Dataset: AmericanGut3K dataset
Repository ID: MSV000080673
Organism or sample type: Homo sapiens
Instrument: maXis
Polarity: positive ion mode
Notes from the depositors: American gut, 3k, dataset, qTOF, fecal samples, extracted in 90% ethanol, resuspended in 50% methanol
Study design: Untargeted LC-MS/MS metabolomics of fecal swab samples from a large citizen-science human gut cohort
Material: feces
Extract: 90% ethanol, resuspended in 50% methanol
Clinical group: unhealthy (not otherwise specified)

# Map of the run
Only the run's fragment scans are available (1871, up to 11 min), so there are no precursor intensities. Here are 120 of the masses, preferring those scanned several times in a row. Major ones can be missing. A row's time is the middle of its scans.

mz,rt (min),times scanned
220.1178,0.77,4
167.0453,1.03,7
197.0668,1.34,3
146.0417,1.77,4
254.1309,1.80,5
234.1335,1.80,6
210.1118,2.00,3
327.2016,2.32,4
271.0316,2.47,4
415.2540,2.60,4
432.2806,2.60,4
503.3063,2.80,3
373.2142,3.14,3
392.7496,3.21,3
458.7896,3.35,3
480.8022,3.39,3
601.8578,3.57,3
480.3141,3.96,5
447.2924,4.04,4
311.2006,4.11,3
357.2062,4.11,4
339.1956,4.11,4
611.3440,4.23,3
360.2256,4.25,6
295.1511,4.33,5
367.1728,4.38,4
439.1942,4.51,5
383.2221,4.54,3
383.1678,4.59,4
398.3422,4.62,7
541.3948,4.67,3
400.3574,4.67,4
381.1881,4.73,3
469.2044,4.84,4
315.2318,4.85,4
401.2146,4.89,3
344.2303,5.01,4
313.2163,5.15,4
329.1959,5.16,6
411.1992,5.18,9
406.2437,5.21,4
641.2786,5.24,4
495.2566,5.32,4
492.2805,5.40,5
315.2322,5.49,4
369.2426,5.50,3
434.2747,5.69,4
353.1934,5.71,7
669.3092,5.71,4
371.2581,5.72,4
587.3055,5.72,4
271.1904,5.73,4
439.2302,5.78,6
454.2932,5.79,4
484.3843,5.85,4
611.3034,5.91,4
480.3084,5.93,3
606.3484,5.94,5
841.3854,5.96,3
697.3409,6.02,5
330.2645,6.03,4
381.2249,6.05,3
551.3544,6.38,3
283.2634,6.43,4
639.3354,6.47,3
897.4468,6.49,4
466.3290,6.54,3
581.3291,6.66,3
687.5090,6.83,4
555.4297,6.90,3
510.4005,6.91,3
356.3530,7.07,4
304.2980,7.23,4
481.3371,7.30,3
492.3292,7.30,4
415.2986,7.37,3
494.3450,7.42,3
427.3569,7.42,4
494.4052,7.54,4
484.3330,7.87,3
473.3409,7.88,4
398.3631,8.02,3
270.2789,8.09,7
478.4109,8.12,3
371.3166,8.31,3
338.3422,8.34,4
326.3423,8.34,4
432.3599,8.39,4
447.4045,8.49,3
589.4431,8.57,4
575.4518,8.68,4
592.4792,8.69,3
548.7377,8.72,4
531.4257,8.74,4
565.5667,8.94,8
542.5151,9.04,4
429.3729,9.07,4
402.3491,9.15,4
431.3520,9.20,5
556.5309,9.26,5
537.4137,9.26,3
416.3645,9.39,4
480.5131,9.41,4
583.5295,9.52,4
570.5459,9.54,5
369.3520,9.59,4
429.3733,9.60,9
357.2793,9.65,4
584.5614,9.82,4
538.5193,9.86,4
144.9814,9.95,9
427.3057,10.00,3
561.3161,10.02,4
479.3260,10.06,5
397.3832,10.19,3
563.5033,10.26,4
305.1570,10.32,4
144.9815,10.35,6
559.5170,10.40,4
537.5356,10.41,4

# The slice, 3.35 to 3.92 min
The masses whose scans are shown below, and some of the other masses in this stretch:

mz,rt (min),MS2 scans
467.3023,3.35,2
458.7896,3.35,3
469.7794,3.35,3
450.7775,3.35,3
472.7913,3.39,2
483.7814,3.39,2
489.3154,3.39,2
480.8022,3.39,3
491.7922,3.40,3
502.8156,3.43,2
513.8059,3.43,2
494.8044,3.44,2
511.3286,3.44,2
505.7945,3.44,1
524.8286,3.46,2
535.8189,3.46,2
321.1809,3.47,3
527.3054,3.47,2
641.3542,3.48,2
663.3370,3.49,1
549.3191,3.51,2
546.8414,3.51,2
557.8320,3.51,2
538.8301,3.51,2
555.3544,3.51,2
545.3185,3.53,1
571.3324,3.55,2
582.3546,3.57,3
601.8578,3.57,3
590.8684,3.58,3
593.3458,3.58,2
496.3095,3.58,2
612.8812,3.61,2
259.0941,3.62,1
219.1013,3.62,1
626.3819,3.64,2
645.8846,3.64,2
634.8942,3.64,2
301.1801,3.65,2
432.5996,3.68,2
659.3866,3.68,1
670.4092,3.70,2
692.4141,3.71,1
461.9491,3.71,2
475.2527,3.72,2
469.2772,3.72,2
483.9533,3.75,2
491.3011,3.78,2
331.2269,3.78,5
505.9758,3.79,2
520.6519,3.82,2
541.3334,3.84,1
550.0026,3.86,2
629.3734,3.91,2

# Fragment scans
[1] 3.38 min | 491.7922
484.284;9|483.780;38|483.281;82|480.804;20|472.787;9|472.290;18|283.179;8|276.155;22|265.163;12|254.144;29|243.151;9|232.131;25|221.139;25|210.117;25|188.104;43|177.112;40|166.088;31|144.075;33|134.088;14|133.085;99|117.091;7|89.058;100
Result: Fragments with one fitting formula: 144.075 C5H10N3O2+, 117.091 C6H13O2+.

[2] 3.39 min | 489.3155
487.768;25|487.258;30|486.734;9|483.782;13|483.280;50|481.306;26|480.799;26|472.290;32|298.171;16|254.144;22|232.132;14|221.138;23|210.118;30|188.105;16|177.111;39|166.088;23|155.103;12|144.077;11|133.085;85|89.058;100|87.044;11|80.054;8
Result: Mass differences fit NH3 to 472.290. Fragments with one fitting formula: 87.044 C4H7O2+.

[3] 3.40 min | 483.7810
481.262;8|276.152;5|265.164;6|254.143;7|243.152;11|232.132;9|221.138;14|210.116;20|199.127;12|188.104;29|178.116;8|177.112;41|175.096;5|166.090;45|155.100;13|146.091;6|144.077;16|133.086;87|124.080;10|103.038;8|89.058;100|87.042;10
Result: Fragments with one fitting formula: 146.091 C5H12N3O2+, 103.038 C4H7O3+.

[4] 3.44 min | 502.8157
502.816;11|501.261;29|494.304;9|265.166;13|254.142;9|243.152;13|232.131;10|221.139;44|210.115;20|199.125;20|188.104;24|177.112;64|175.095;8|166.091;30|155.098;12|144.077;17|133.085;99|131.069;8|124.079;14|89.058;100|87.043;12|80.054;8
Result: Fragments with one fitting formula: 87.043 C4H7O2+.

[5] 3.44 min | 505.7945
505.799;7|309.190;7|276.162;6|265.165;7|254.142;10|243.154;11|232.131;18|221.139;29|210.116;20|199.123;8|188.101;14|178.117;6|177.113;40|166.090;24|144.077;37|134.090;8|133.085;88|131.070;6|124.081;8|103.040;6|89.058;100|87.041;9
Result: Fragments with one fitting formula: 103.040 C4H7O3+, 89.058 C4H9O2+. Possible markers: 89.058 (polyethylene glycol unit).

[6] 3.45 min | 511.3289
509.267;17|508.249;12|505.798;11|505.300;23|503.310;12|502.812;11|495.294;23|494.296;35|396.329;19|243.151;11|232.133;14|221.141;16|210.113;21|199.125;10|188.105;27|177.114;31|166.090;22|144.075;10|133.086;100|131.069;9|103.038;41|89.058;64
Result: Ion formula probably C28H47O8+. A better scan would help confirm this.

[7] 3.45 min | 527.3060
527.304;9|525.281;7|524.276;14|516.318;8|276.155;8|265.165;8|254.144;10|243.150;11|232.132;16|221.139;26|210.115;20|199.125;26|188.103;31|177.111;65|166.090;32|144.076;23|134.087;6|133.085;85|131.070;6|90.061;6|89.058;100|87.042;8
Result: Ion formula probably C24H47O12+. A better scan would help confirm this. (p = 0.72).
Fragment ions: 89.058: C4H9O2+; 131.070: C6H11O3+; 133.085: C6H13O3+; 177.111: C8H17O4+; 221.139: C10H21O5+; 265.165: C12H25O6+; 527.304: C24H47O12+ precursor

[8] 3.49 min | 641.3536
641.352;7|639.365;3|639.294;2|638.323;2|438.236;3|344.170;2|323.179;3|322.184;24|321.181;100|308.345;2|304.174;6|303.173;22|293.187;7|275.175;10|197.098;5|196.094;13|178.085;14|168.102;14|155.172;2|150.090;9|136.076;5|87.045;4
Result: Ion formula probably C34H49N4O8+. Another ion of the same compound would help confirm this. (p = 0.80).
Fragment ions: 136.076: C8H10NO+; 168.102: C9H14NO2+; 178.085: C10H12NO2+; 275.175: C16H23N2O2+; 293.187: C16H25N2O3+; 303.173: C22H23O+; 321.181: C17H25N2O4+; 641.352: C34H49N4O8+ precursor

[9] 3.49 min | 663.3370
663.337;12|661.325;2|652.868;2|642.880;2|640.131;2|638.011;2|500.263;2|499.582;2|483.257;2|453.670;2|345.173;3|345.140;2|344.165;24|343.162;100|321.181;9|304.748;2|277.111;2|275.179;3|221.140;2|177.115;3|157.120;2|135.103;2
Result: Ion formula probably C34H48N4NaO8+. (p = 0.56)

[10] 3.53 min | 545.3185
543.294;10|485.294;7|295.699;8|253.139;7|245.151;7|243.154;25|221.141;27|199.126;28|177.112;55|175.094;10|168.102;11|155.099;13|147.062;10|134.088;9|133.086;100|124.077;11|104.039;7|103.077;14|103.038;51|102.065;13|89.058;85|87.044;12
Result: Ion formula probably C24H49O13+. A better scan would help confirm this.

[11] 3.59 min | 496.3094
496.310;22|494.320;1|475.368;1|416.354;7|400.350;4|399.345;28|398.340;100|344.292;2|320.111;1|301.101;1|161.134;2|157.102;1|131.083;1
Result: Ion formula probably C27H46NO5S+. (p = 0.52). Likely class: Steroids and steroid derivatives.
Fragment ions: 398.340: C27H44NO+; 416.354: C27H46NO2+; 496.310: C27H46NO5S+ precursor

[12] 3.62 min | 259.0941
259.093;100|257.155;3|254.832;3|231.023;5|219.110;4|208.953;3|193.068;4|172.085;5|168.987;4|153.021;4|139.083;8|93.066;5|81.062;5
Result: Ion formula probably C13H16NaO4+. Another ion of the same compound would help confirm this.

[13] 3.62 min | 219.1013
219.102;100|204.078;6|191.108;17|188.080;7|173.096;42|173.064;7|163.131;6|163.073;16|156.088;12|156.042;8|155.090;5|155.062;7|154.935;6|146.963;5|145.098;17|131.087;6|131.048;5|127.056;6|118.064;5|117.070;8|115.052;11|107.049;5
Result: The ion is C13H15O3+.

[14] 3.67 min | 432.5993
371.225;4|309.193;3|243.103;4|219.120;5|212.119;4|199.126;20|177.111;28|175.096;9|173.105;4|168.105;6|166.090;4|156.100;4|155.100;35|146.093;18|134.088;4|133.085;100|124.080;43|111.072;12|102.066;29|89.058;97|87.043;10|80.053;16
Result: Fragments with one fitting formula: 102.066 C3H8N3O+, 87.043 C4H7O2+.

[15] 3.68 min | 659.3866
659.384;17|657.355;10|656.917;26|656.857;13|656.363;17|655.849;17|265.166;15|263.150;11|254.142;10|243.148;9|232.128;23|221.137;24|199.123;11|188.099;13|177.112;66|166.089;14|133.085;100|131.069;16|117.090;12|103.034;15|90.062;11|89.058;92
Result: Ion formula probably C32H51N8O7+. This spectrum alone may not be enough to confirm it. (p = 0.62).
Fragment ions: 131.069: C6H11O3+; 199.123: C13H15N2+; 232.128: C9H18N3O4+; 243.148: C15H19N2O+; 263.150: C13H19N4O2+; 265.166: C13H21N4O2+; 659.384: C32H51N8O7+ precursor
Candidates for C32H50N8O7 [M+H]+, with the chance of each: 0.18 CC(C)CC(NC(=O)C(Cc1cnc[nH]1)NC(=O)C(N)C(C)C)C(=O)N1CCCC1C(=O)N1CCCC1C(=O)N1CCCC1C(=O)O; 0.03 CCC(C)C(NC(=O)C(Cc1cnc[nH]1)NC(=O)C(N)C(C)C)C(=O)N1CCCC1C(=O)N1CCCC1C(=O)N1CCCC1C(=O)O (in silico); 0.79 something else

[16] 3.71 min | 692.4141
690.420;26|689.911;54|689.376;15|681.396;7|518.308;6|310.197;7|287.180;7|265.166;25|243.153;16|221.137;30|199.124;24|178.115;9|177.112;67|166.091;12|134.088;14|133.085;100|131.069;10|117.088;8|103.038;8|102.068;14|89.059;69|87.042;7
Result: Ion formula probably C42H54N5O4+. A better scan would help confirm this. (p = 0.71).
Fragment ions: 103.038: C4H7O3+; 265.166: C13H21N4O2+; 287.180: C22H23+; 518.308: C30H40N5O3+

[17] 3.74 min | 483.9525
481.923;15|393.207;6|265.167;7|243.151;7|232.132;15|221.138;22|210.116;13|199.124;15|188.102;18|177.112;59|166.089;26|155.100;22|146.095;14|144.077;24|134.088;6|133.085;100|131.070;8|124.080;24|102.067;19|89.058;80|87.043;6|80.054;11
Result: Fragments with one fitting formula: 146.095 C10H12N+, 87.043 C4H7O2+.

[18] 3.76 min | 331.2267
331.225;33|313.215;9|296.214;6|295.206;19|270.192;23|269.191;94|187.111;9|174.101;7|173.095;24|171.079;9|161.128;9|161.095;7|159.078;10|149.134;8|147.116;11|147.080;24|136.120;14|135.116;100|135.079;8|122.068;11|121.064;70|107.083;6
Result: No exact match. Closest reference: Boldenone, CC12C=CC(=O)C=C1CCC1C2CCC2(C)C(O)CCC12 ([M+H]+ 287.2006), shifted by +44.0262 (+C2H4O). Likely C21H30O3, observed as [M+H]+. The formula is firmer than the structure.
Fragment ions: 121.064: C8H9O+; 135.116: C10H15+; 147.080: C10H11O+; 147.116: C11H15+; 161.095: C11H13O+; 171.079: C12H11O+; 173.095: C12H13O+; 187.111: C13H15O+; 269.191: C19H25O+; 295.206: C21H27O+; 313.215: C21H29O2+

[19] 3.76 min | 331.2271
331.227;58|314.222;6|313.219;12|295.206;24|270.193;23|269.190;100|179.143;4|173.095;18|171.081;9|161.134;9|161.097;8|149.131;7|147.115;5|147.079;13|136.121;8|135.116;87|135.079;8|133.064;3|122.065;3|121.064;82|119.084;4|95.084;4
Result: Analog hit: boldenone propionate | CCC(=O)OC1CCC2C3CCC4=CC(=O)C=CC4(C)C3CCC12C | [M+H]+ | delta -12.0000 | -C. So [M+H]+ of C21H30O3. The formula is firmer than the structure.
Fragment ions: 121.064: C8H9O+; 133.064: C9H9O+; 135.116: C10H15+; 147.079: C10H11O+; 149.131: C11H17+; 173.095: C12H13O+; 179.143: C12H19O+; 269.190: C19H25O+; 331.227: C21H31O3+ precursor

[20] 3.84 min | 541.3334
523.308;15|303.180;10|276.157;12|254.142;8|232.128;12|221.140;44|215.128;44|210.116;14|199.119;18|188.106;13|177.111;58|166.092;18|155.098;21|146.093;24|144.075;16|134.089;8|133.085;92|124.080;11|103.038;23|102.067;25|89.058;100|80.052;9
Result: Fragments with one fitting formula: 103.038 C4H7O3+, 89.058 C4H9O2+. Possible markers: 89.058 (polyethylene glycol unit).

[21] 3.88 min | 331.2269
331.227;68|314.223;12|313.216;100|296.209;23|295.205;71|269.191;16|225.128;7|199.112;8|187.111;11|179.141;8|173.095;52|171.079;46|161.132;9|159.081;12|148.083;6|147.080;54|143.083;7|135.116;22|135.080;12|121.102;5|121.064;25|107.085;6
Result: Likely formula C21H30O3 ([M+H]+, ion C21H31O3+). (p = 0.92). Likely class: Steroids and steroid derivatives.
Fragment ions: 107.085: C8H11+; 121.064: C8H9O+; 135.080: C9H11O+; 135.116: C10H15+; 147.080: C10H11O+; 161.132: C12H17+; 171.079: C12H11O+; 173.095: C12H13O+; 179.141: C12H19O+; 187.111: C13H15O+; 199.112: C14H15O+; 295.205: C21H27O+; 313.216: C21H29O2+; 314.223: C21H30O2+•; 331.227: C21H31O3+ precursor
Candidates for C21H30O3 [M+H]+, with the chance of each: 0.19 CC12C=CC(=O)C=C1CCC1C2C(O)CC2(C)C(CCO)CCC12; 0.07 CC12C=CC(=O)C=C1CC(O)C1C2CCC2(C)C(CCO)CCC12; 0.05 COc1ccc2c(c1)CCC1C2C(O)CC2(C)C(C(C)O)CCC12; 0.69 something else

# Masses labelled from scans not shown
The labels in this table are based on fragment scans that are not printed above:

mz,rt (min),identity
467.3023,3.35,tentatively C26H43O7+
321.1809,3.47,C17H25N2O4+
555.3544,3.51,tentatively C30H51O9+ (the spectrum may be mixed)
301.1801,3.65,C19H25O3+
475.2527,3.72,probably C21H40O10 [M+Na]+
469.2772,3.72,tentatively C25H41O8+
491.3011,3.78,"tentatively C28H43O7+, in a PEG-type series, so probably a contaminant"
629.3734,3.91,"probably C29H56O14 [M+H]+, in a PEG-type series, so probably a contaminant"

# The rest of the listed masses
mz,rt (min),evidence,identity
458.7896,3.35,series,"likely a PEG-type polymer or detergent, one of a series 44.026 Da apart in neutral mass"
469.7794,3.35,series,"likely a PEG-type polymer or detergent, one of a series 44.026 Da apart in neutral mass"
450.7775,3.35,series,"likely a PEG-type polymer or detergent, one of a series 44.026 Da apart in neutral mass"
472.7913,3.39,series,"likely a PEG-type polymer or detergent, one of a series 44.026 Da apart in neutral mass"
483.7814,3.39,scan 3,unknown
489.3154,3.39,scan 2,unknown
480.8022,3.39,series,"likely a PEG-type polymer or detergent, one of a series 44.026 Da apart in neutral mass"
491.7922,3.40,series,"likely a PEG-type polymer or detergent, one of a series 44.026 Da apart in neutral mass"
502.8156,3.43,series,"likely a PEG-type polymer or detergent, one of a series 44.026 Da apart in neutral mass"
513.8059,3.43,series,"likely a PEG-type polymer or detergent, one of a series 44.026 Da apart in neutral mass"
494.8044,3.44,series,"likely a PEG-type polymer or detergent, one of a series 44.026 Da apart in neutral mass"
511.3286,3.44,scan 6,tentatively C28H47O8+
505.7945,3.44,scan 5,unknown
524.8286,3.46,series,"likely a PEG-type polymer or detergent, one of a series 44.026 Da apart in neutral mass"
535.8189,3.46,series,"likely a PEG-type polymer or detergent, one of a series 44.026 Da apart in neutral mass"
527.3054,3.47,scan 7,"tentatively C24H47O12+, in a PEG-type series, so probably a contaminant"
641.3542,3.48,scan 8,tentatively C34H49N4O8+
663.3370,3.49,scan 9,tentatively C34H48N4NaO8+
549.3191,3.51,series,"likely a PEG-type polymer or detergent, one of a series 44.026 Da apart in neutral mass"
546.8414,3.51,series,"likely a PEG-type polymer or detergent, one of a series 44.026 Da apart in neutral mass"
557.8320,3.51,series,"likely a PEG-type polymer or detergent, one of a series 44.026 Da apart in neutral mass"
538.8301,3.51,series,"likely a PEG-type polymer or detergent, one of a series 44.026 Da apart in neutral mass"
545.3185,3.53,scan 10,tentatively C24H49O13+
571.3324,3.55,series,"likely a PEG-type polymer or detergent, one of a series 44.026 Da apart in neutral mass"
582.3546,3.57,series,"likely a PEG-type polymer or detergent, one of a series 44.026 Da apart in neutral mass"
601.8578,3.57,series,"likely a PEG-type polymer or detergent, one of a series 44.026 Da apart in neutral mass"
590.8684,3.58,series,"likely a PEG-type polymer or detergent, one of a series 44.026 Da apart in neutral mass"
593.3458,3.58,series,"likely a PEG-type polymer or detergent, one of a series 44.026 Da apart in neutral mass"
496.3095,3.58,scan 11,tentatively C27H46NO5S+
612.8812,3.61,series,"likely a PEG-type polymer or detergent, one of a series 44.026 Da apart in neutral mass"
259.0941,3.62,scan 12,tentatively C13H16NaO4+
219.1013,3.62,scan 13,probably C13H15O3+
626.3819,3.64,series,"likely a PEG-type polymer or detergent, one of a series 44.026 Da apart in neutral mass"
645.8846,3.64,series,"likely a PEG-type polymer or detergent, one of a series 44.026 Da apart in neutral mass"
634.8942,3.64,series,"likely a PEG-type polymer or detergent, one of a series 44.026 Da apart in neutral mass"
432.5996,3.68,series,"likely a PEG-type polymer or detergent, one of a series 44.026 Da apart in neutral mass"
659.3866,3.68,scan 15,tentatively C32H51N8O7+
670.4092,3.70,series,"likely a PEG-type polymer or detergent, one of a series 44.026 Da apart in neutral mass"
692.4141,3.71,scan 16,tentatively C42H54N5O4+
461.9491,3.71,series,"likely a PEG-type polymer or detergent, one of a series 44.026 Da apart in neutral mass"
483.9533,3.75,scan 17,unknown
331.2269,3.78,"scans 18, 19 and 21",probably C21H30O3 [M+H]+
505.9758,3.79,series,"likely a PEG-type polymer or detergent, one of a series 44.026 Da apart in neutral mass"
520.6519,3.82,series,"likely a PEG-type polymer or detergent, one of a series 44.026 Da apart in neutral mass"
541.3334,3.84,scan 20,unknown
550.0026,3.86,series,"likely a PEG-type polymer or detergent, one of a series 44.026 Da apart in neutral mass"